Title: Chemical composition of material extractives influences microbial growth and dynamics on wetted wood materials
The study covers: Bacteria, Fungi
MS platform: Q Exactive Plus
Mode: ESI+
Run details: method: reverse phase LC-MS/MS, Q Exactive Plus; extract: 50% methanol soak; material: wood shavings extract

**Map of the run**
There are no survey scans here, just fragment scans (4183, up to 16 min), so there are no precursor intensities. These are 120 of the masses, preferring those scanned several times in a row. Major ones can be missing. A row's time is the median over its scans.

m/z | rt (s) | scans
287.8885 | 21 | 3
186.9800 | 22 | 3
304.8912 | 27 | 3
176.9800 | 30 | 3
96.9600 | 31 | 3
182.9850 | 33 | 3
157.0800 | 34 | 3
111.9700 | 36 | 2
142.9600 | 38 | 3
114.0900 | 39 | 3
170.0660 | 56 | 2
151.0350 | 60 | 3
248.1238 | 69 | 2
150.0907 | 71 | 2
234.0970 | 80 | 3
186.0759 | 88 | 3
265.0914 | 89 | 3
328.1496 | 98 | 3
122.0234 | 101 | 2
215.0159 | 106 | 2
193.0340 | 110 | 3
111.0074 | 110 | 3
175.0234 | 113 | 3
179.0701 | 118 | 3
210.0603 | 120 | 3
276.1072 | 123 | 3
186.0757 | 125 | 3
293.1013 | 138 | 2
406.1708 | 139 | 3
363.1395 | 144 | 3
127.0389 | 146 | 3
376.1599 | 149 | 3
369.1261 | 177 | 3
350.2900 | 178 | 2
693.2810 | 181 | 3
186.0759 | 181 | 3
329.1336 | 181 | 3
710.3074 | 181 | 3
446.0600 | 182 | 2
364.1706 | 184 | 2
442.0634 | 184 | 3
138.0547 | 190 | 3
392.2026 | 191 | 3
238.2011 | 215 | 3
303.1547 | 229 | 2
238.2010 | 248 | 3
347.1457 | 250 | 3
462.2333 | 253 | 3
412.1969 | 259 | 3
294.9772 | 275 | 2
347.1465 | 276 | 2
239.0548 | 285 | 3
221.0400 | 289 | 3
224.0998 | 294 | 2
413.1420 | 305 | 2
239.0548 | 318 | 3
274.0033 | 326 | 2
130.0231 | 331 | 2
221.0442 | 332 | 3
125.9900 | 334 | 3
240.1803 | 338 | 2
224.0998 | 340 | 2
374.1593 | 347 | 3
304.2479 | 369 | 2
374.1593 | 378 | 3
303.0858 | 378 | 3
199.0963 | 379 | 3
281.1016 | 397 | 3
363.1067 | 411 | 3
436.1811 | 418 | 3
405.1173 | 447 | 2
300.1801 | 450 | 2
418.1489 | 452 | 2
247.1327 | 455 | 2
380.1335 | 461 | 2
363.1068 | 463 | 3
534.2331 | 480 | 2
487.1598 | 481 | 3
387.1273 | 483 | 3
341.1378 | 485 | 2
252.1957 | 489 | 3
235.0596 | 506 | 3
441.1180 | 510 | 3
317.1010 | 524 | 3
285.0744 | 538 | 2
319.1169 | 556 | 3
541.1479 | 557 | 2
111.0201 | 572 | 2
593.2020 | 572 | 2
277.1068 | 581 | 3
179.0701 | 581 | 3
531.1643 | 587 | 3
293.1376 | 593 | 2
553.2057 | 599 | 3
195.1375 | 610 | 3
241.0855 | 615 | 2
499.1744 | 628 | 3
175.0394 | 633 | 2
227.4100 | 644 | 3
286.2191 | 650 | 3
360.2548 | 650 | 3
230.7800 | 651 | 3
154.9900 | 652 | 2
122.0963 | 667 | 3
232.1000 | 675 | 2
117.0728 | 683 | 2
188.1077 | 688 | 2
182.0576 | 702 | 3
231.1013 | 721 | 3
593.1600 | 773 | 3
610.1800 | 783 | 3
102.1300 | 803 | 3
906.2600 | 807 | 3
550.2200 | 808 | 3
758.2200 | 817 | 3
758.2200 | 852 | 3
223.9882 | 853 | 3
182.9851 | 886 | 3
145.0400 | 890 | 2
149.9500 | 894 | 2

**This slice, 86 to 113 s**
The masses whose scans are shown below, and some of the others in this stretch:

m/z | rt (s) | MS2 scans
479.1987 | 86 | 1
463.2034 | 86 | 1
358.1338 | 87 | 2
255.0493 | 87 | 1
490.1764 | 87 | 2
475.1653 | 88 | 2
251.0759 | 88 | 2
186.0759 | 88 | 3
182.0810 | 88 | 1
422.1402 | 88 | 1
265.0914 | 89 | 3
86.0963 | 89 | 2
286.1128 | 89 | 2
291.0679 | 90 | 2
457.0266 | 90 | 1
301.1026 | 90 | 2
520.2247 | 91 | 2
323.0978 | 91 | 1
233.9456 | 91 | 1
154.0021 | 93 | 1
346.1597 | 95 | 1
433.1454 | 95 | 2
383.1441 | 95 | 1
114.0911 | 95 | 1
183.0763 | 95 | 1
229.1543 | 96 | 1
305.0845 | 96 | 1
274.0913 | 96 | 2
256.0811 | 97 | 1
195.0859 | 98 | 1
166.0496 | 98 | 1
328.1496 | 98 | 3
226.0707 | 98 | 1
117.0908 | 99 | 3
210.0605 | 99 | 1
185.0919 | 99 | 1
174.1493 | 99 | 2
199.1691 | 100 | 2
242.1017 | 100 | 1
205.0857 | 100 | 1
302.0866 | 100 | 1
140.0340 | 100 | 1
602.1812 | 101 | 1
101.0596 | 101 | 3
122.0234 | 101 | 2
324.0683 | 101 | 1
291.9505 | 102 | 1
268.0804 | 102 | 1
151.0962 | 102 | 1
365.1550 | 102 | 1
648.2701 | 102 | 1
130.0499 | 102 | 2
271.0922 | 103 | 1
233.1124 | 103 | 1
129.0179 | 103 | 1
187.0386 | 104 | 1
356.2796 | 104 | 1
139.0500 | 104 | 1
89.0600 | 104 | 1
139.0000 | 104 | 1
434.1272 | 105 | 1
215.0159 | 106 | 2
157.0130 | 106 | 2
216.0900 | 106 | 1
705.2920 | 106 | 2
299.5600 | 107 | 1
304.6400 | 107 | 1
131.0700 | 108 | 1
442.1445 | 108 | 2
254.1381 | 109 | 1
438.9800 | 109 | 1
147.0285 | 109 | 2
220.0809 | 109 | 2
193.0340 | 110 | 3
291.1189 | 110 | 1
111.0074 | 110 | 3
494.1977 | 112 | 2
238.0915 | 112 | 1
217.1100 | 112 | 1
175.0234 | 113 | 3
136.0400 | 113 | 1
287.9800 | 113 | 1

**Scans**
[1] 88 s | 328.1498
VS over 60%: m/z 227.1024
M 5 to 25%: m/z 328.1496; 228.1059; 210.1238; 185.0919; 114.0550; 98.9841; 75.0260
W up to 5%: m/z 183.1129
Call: Ion formula C14H22N3O6+; adduct and structure open. Estimated probability 0.92.
Peak assignments:
- 328.1496 precursor
- 227.1024 C10H15N2O4+
- 210.1238 C10H16N3O2+
- 185.0919 C8H13N2O3+
- 183.1129 C9H15N2O2+
- 114.0550 C5H8NO2+

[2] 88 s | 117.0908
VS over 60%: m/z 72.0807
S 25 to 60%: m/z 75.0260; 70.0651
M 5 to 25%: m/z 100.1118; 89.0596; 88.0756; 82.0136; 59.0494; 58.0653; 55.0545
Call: Mass differences fit C2H4 to 89.0596. Low-mass fragments fit 89.0596 C4H9O2+, 88.0756 C4H10NO+, 72.0807 C4H10N+, 70.0651 C4H8N+, 59.0494 C3H7O+, 58.0653 C3H8N+, 55.0545 C4H7+. No formula scored well. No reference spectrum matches.

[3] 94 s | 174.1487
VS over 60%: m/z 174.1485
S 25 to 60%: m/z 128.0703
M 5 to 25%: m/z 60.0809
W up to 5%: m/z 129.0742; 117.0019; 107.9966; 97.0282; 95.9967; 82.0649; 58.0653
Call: Best ion formula, uncertain: C9H20NO2+.

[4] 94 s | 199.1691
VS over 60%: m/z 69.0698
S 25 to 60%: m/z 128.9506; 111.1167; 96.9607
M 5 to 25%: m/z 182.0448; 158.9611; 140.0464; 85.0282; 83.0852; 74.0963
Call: C12H23O2+; most likely C12H22O2 as [M+H]+. No structure assigned. Estimated probability 0.91.
Peak assignments:
- 111.1167 C8H15+ (loss of C4H8O2)
- 85.0282 C4H5O2+
- 83.0852 C6H11+
- 69.0698 C5H9+

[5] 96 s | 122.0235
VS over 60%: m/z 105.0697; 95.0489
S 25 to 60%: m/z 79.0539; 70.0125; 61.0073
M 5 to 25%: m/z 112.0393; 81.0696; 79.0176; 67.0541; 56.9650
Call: Ion formula C6H4NO2+; adduct and structure open. Much of the strong signal is not assigned to this ion.

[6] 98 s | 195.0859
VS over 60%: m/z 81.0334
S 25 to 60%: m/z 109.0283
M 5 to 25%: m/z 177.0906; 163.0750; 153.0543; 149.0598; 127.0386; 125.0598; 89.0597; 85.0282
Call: C7H15O6+; most likely C7H14O6 as [M+H]+. No structure assigned. Estimated probability 0.96.
Peak assignments:
- 127.0386 C6H7O3+
- 109.0283 C6H5O2+
- 89.0597 C4H9O2+
- 85.0282 C4H5O2+
- 81.0334 C5H5O+
Possible structures for C7H14O6 [M+H]+ (probability):
- Quebrachitol, COC1C(O)C(O)C(O)C(O)C1O (29%)
- none of these (71%)

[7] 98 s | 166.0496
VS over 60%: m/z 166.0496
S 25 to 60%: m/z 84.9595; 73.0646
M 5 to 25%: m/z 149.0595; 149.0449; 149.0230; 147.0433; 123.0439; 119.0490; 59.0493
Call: Mass differences fit NH3 to 149.0230, HNCO to 123.0439. Low-mass fragments fit 59.0493 C3H7O+. No formula scored well. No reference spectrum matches.

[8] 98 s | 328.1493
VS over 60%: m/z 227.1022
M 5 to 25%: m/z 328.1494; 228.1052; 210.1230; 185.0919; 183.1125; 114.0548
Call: Ion formula C14H22N3O6+; adduct and structure open. Estimated probability 0.92. Class: Carboxylic acids and derivatives.
Peak assignments:
- 328.1494 precursor
- 227.1022 C10H15N2O4+
- 210.1230 C10H16N3O2+
- 185.0919 C8H13N2O3+
- 183.1125 C9H15N2O2+
- 114.0548 C5H8NO2+

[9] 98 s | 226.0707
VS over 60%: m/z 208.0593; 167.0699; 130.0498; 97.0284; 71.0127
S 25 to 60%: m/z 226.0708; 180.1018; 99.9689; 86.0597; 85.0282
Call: Ion formula C10H12NO5+; adduct and structure open. Estimated probability 0.91.
Peak assignments:
- 226.0708 precursor
- 208.0593 C10H10NO4+ (loss of H2O)
- 167.0699 C9H11O3+ (loss of CHNO2)
- 130.0498 C5H8NO3+ (loss of C5H4O2)
- 97.0284 C5H5O2+
- 86.0597 C4H8NO+
- 85.0282 C4H5O2+
- 71.0127 C3H3O2+

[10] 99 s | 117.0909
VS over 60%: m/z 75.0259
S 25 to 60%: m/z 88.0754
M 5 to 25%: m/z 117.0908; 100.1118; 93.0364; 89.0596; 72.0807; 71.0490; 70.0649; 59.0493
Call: Mass differences fit C2H4 to 89.0596, C2H6O to 71.0490. Low-mass fragments fit 89.0596 C4H9O2+, 88.0754 C4H10NO+, 72.0807 C4H10N+, 70.0649 C4H8N+, 59.0493 C3H7O+. No formula scored well. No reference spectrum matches.

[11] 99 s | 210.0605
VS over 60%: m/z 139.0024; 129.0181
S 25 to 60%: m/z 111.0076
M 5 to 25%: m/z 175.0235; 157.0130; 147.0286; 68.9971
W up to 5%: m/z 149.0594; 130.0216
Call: Likely Citric acid, O=C(O)CC(O)(CC(=O)O)C(=O)O (C6H8O7, [M+NH4]+). Estimated probability 0.83.
Peak assignments:
- 175.0235 C6H7O6+ (loss of H2O + NH3)
- 157.0130 C6H5O5+ (loss of 2 H2O + NH3)
- 147.0286 C5H7O5+ (loss of CH5NO2)
- 129.0181 C5H5O4+
- 111.0076 C5H3O3+
- 68.9971 C3HO2+
Possible structures for C6H8O7 [M+NH4]+ (probability):
- Citric acid, O=C(O)CC(O)(CC(=O)O)C(=O)O (83%)
- none of these (17%)

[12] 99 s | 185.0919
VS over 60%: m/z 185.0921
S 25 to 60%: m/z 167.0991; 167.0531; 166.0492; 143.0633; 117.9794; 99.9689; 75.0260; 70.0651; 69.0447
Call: Best ion formula, uncertain: C8H13N2O3+. This spectrum alone may not be enough to confirm it.

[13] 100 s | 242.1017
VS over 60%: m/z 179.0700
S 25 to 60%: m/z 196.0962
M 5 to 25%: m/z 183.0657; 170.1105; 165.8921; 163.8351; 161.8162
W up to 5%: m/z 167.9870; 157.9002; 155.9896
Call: Ion formula C11H16NO5+; adduct and structure open. Estimated probability 0.94.
Peak assignments:
- 196.0962 C10H14NO3+ (loss of CH2O2)
- 183.0657 C9H11O4+ (loss of C2H5NO)
- 179.0700 C10H11O3+ (loss of CH5NO2)

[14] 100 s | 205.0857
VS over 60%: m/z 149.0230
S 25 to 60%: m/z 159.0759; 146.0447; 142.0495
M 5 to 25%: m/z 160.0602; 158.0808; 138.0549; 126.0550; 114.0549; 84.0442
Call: Best ion formula, uncertain: C12H13O3+. Much of the strong signal is not assigned to this ion.

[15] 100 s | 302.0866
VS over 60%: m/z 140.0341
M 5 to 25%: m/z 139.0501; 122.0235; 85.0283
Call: C12H16NO8+; most likely C12H15NO8 as [M+H]+. No structure assigned. Estimated probability 0.97.
Peak assignments:
- 140.0341 C6H6NO3+
- 122.0235 C6H4NO2+
- 85.0283 C4H5O2+
Possible structures for C12H15NO8 [M+H]+ (probability):
- O=C(O)c1cn(C2OC(CO)C(O)C(O)C2O)ccc1=O (in silico) (10%)
- O=C(O)c1cnccc1OC1OC(CO)C(O)C(O)C1O (7%)
- none of these (83%)

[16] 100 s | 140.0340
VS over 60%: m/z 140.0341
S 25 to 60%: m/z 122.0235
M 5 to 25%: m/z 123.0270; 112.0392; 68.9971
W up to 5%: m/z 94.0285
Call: Ion formula C6H6NO3+; adduct and structure open. Estimated probability 1.00.
Peak assignments:
- 140.0341 precursor
- 122.0235 C6H4NO2+ (loss of H2O)
- 112.0392 C5H6NO2+ (loss of CO)
- 94.0285 C5H4NO+ (loss of CH2O2)
- 68.9971 C3HO2+ (loss of C3H5NO)

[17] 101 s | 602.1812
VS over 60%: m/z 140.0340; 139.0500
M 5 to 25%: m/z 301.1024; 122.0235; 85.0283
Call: Low-mass fragments fit 140.0340 C6H6NO3+, 85.0283 C4H5O2+. No formula scored well. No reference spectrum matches.

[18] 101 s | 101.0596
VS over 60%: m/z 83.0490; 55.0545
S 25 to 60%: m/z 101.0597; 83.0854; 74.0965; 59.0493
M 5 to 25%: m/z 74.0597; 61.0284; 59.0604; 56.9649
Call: Ion formula C5H9O2+; adduct and structure open. May be an in-source fragment. Estimated probability 1.00.
Peak assignments:
- 101.0597 precursor
- 83.0490 C5H7O+ (loss of H2O)
- 61.0284 C2H5O2+ (loss of C3H4)
- 59.0493 C3H7O+ (loss of C2H2O)
- 55.0545 C4H7+ (loss of CH2O2)

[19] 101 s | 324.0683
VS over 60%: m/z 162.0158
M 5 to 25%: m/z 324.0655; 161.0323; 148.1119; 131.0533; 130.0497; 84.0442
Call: Comes out with scan 15, and together they fit one molecule, C12H15NO8, as [M+H]+ there and [M+Na]+ here. That would make the ion C12H15NNaO8+.
Peak assignments:
- 324.0655 precursor
- 162.0158 C6H5NNaO3+
- 130.0497 C5H8NO3+
- 84.0442 C4H6NO+

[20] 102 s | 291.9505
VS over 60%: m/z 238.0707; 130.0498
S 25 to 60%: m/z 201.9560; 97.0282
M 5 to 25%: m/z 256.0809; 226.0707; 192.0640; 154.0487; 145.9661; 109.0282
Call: No formula scored well. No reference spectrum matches.

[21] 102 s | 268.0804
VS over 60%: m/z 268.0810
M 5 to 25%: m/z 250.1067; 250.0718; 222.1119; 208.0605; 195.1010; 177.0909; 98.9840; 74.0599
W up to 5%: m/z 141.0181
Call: Best ion formula, uncertain: C12H14NO6+. This scan alone may not settle the call. Estimated probability 0.70.
Peak assignments:
- 268.0810 precursor
- 250.0718 C12H12NO5+ (loss of H2O)
- 208.0605 C10H10NO4+ (loss of C2H4O2)
- 177.0909 C11H13O2+ (loss of CHNO4)
- 141.0181 C6H5O4+
- 74.0599 C3H8NO+
Possible structures for C12H13NO6 [M+H]+ (probability):
- O=C(O)CCc1cc(O)c2n(c1=O)C(C(=O)O)CC2 (12%)
- none of these (88%)

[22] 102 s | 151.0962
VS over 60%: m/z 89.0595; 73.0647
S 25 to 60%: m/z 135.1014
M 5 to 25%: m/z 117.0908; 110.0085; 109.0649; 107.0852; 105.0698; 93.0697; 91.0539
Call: C6H15O4+; most likely C6H14O4 as [M+H]+. No structure assigned. Estimated probability 0.97.
Peak assignments:
- 89.0595 C4H9O2+ (loss of C2H6O2)
- 73.0647 C4H9O+ (loss of C2H6O3)
Possible structures for C6H14O4 [M+H]+ (probability):
- Triethylene glycol, OCCOCCOCCO (37%)
- 1-ethoxy-2-(2-hydroperoxyethoxy)ethane, CCOCCOCCOO (13%)
- none of these (50%)

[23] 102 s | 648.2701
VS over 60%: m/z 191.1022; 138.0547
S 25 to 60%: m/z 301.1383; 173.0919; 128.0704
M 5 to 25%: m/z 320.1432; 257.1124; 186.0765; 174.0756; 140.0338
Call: Best ion formula, uncertain: C26H42N5O14+. Estimated probability 0.87.
Peak assignments:
- 301.1383 C13H21N2O6+
- 257.1124 C11H17N2O5+
- 191.1022 C7H15N2O4+
- 173.0919 C7H13N2O3+
- 140.0338 C6H6NO3+
- 138.0547 C7H8NO2+
- 128.0704 C6H10NO2+

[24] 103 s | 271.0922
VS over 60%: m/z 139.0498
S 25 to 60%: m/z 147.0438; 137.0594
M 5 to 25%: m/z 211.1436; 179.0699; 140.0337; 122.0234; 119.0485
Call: Mass differences fit C5H8O4 to 139.0498. Tentative formulas, best first: C11H15N2O6+, score 0.67. Top candidate: [M+H]+ of C11H14N2O6. Assuming C11H15N2O6+: assigned product ions: 179.0699 C10H11O3+, 147.0438 C9H7O2+, 140.0337 C6H6NO3+, 139.0498 C6H7N2O2+, 137.0594 C8H9O2+, 122.0234 C6H4NO2+, 119.0485 C8H7O+. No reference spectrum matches.

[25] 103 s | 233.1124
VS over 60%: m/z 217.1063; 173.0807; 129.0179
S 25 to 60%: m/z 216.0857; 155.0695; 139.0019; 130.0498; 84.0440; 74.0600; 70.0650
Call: Mass differences fit NH3 to 216.0857. Low-mass fragments fit 130.0498 C5H8NO3+, 74.0600 C3H8NO+, 70.0650 C4H8N+. No formula scored well. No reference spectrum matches.

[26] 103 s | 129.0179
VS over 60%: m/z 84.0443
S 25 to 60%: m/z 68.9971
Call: Best ion formula, uncertain: C5H5O4+. May be an in-source fragment. Much of the strong signal is not assigned to this ion.

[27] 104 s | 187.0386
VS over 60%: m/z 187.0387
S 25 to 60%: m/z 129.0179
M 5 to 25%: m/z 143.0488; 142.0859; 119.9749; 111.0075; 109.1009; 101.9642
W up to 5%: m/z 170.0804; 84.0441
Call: Mass differences fit CO2 to 143.0488. No formula scored well. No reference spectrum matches.

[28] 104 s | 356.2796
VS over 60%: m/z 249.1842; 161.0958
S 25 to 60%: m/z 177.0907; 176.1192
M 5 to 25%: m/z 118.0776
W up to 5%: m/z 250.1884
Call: Best ion formula, uncertain: C20H38NO4+. Estimated probability 0.78.
Peak assignments:
- 177.0907 C11H13O2+
- 161.0958 C11H13O+

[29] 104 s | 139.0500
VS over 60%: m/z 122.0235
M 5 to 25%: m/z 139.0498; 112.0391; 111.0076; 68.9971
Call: Ion formula C6H7N2O2+; adduct and structure open. Estimated probability 1.00.
Peak assignments:
- 139.0498 precursor
- 122.0235 C6H4NO2+ (loss of NH3)
- 112.0391 C5H6NO2+ (loss of HCN)
- 68.9971 C3HO2+ (loss of C3H6N2)

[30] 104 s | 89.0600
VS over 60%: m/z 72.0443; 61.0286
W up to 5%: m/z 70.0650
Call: C4H9O2+; most likely C4H8O2 as [M+H]+. No structure assigned. Estimated probability 0.84.
Peak assignments:
- 61.0286 C2H5O2+ (loss of C2H4)
Possible structures for C4H8O2 [M+H]+ (probability):
- Ethyl acetate, CCOC(C)=O (28%)
- none of these (72%)

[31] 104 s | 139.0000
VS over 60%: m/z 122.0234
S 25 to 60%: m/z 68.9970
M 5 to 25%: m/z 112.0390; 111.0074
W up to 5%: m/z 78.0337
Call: Best ion formula, uncertain: C6H3O4+. Much of the strong signal is not assigned to this ion.

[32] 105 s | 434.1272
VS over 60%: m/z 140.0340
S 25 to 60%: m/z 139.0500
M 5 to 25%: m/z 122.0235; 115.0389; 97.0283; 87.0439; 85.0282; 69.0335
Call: Low-mass fragments fit 140.0340 C6H6NO3+, 115.0389 C5H7O3+, 87.0439 C4H7O2+, 85.0282 C4H5O2+. No formula scored well. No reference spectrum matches.

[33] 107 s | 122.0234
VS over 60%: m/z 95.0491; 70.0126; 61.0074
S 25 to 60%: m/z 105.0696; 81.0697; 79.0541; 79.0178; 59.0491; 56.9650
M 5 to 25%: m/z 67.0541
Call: Ion formula C6H4NO2+; adduct and structure open. Much of the strong signal is not assigned to this ion.

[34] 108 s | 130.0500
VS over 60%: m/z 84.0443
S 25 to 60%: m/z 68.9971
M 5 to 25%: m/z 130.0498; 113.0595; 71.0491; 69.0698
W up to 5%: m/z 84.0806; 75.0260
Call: C5H8NO3+; most likely C5H7NO3 as [M+H]+. No structure assigned. Estimated probability 0.78. Class: Carboxylic acids and derivatives.
Peak assignments:
- 130.0498 precursor
- 84.0443 C4H6NO+ (loss of CH2O2)
- 71.0491 C4H7O+ (loss of CHNO2)
- 68.9971 C3HO2+ (loss of C2H7NO)
Possible structures (probability):
- Pyroglutamic acid, O=C1CCC(C(=O)O)N1 as [M+H]+ (29%)
- glutamic acid, NC(CCC(=O)O)C(=O)O as [M+H-H2O]+ (14%)
- 4-hydroxy-2,3-dihydro-1H-pyrrole-2-carboxylic acid, O=C(O)C1CC(O)=CN1 as [M+H]+ (7%)
- 3,4-dihydro-2H-1,4-oxazine-3-carboxylic acid, O=C(O)C1COC=CN1 as [M+H]+ (5%)
- none of these (45%)

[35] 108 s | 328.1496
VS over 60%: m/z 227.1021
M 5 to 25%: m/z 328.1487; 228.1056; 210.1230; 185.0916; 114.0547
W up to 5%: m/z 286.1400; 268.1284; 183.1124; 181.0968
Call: Ion formula C14H22N3O6+; adduct and structure open. Estimated probability 0.92.
Peak assignments:
- 328.1487 precursor
- 286.1400 C12H20N3O5+ (loss of C2H2O)
- 268.1284 C12H18N3O4+ (loss of C2H4O2)
- 227.1021 C10H15N2O4+
- 210.1230 C10H16N3O2+
- 185.0916 C8H13N2O3+
- 183.1124 C9H15N2O2+
- 181.0968 C9H13N2O2+
- 114.0547 C5H8NO2+

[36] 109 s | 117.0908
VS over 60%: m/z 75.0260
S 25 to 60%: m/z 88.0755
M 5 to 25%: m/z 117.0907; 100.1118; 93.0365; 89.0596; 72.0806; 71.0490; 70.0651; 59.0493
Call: Mass differences fit C2H4 to 89.0596. Low-mass fragments fit 89.0596 C4H9O2+, 88.0755 C4H10NO+, 72.0806 C4H10N+, 70.0651 C4H8N+, 59.0493 C3H7O+. No formula scored well. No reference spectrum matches.

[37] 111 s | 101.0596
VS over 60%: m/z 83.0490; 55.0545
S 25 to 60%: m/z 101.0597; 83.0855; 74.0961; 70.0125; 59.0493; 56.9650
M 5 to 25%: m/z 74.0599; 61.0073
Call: Ion formula C5H9O2+; adduct and structure open. May be an in-source fragment. Estimated probability 1.00.
Peak assignments:
- 101.0597 precursor
- 83.0490 C5H7O+ (loss of H2O)
- 59.0493 C3H7O+ (loss of C2H2O)
- 55.0545 C4H7+ (loss of CH2O2)

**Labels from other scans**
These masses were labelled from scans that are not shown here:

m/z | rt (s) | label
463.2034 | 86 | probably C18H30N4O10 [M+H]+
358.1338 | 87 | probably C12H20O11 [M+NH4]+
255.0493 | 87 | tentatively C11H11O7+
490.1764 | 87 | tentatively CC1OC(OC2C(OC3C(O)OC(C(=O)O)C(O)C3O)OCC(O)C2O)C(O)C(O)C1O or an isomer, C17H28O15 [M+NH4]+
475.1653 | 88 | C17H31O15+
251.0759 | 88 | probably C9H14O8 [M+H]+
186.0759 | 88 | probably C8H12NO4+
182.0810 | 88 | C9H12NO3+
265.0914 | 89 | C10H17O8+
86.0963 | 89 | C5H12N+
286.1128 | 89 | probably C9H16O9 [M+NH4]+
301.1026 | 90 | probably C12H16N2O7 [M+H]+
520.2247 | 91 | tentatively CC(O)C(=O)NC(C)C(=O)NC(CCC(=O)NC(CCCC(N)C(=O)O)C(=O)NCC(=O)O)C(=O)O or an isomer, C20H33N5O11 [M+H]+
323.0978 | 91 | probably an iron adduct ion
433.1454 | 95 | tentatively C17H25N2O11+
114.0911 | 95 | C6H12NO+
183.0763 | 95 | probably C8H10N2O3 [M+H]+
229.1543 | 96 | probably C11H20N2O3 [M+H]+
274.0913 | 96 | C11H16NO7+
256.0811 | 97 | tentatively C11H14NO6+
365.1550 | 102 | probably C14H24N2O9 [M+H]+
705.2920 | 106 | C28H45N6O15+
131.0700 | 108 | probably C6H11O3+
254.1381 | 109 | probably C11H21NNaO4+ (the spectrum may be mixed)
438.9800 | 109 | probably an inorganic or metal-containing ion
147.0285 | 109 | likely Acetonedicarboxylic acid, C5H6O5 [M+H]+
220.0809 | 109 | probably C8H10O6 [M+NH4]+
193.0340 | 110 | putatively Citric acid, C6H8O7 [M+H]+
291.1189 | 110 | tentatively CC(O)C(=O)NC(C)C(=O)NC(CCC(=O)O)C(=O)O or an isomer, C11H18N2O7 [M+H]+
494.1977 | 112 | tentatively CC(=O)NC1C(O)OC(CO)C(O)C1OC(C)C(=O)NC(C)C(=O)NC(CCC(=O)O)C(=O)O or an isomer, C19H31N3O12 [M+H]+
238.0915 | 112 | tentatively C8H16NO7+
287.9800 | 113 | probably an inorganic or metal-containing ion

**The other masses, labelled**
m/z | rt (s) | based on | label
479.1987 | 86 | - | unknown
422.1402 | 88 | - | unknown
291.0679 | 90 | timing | probably [M+Na]+ of the molecule that gives 286.1128 (C9H16O9)
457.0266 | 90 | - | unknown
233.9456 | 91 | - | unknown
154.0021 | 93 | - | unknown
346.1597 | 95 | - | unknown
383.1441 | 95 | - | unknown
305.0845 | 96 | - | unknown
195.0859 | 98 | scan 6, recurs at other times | probably C7H14O6 [M+H]+ (perhaps background, or a peak's tail)
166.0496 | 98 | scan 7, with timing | probably [M+H-NH3]+ of the molecule that gives 183.0763 (C8H10N2O3)
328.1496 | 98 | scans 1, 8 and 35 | C14H22N3O6+
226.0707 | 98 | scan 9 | C10H12NO5+
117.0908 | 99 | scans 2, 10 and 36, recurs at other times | unknown (perhaps background, or a peak's tail)
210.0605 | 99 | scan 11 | likely Citric acid, C6H8O7 [M+NH4]+
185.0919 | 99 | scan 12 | tentatively C8H13N2O3+
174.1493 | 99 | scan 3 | tentatively C9H20NO2+
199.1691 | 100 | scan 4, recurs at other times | probably C12H22O2 [M+H]+ (perhaps background, or a peak's tail)
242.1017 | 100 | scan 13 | C11H16NO5+
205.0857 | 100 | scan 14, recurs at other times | tentatively C12H13O3+ (the spectrum may be mixed) (perhaps background, or a peak's tail)
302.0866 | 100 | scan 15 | probably C12H15NO8 [M+H]+
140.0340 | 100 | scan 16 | C6H6NO3+
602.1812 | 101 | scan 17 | unknown
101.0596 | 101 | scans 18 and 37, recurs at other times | C5H9O2+ (perhaps background, or a peak's tail)
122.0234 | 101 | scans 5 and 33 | probably C6H4NO2+ (the spectrum may be mixed)
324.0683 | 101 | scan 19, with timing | probably [M+Na]+ of the molecule that gives 302.0866 (C12H15NO8)
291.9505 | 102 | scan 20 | unknown
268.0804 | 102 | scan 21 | tentatively C12H14NO6+
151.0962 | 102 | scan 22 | probably C6H14O4 [M+H]+
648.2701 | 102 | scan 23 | tentatively C26H42N5O14+
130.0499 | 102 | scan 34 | probably C5H7NO3 [M+H]+
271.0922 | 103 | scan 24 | unknown
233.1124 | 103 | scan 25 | unknown
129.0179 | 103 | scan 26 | tentatively C5H5O4+ (the spectrum may be mixed)
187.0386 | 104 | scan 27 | unknown
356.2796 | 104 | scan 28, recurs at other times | tentatively C20H38NO4+ (perhaps background, or a peak's tail)
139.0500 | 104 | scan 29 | C6H7N2O2+
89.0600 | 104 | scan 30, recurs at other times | probably C4H8O2 [M+H]+ (perhaps background, or a peak's tail)
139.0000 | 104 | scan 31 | tentatively C6H3O4+ (the spectrum may be mixed)
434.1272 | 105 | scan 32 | unknown
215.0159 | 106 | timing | probably [M+Na]+ of the molecule that gives 193.0340 (putatively Citric acid)
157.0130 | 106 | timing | probably [M+H-2H2O]+ of the molecule that gives 193.0340 (putatively Citric acid)
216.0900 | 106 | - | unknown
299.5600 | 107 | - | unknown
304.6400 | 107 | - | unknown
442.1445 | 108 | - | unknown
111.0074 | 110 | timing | probably [M+H-2H2O]+ of the molecule that gives 147.0285 (likely Acetonedicarboxylic acid)
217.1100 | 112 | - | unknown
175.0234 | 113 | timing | probably [M+H-H2O]+ of the molecule that gives 193.0340 (putatively Citric acid)
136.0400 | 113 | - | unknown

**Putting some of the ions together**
- At 89 s, 2 masses probably come from one molecule, C9H16O9: 286.1128 [M+NH4]+ and 291.0679 [M+Na]+.
- At 95 s, 2 masses probably come from one molecule, C8H10N2O3: 183.0763 [M+H]+ and 166.0496 [M+H-NH3]+.
- At 100 s, 2 masses probably come from one molecule, C12H15NO8: 302.0866 [M+H]+ and 324.0683 [M+Na]+.
- At 109 s, 2 masses probably come from one molecule, likely Acetonedicarboxylic acid (C5H6O5): 147.0285 [M+H]+ and 111.0074 [M+H-2H2O]+.
- At 110 s, 4 masses probably come from one molecule, putatively Citric acid (C6H8O7): 193.0340 [M+H]+, 215.0159 [M+Na]+, 175.0234 [M+H-H2O]+ and 157.0130 [M+H-2H2O]+.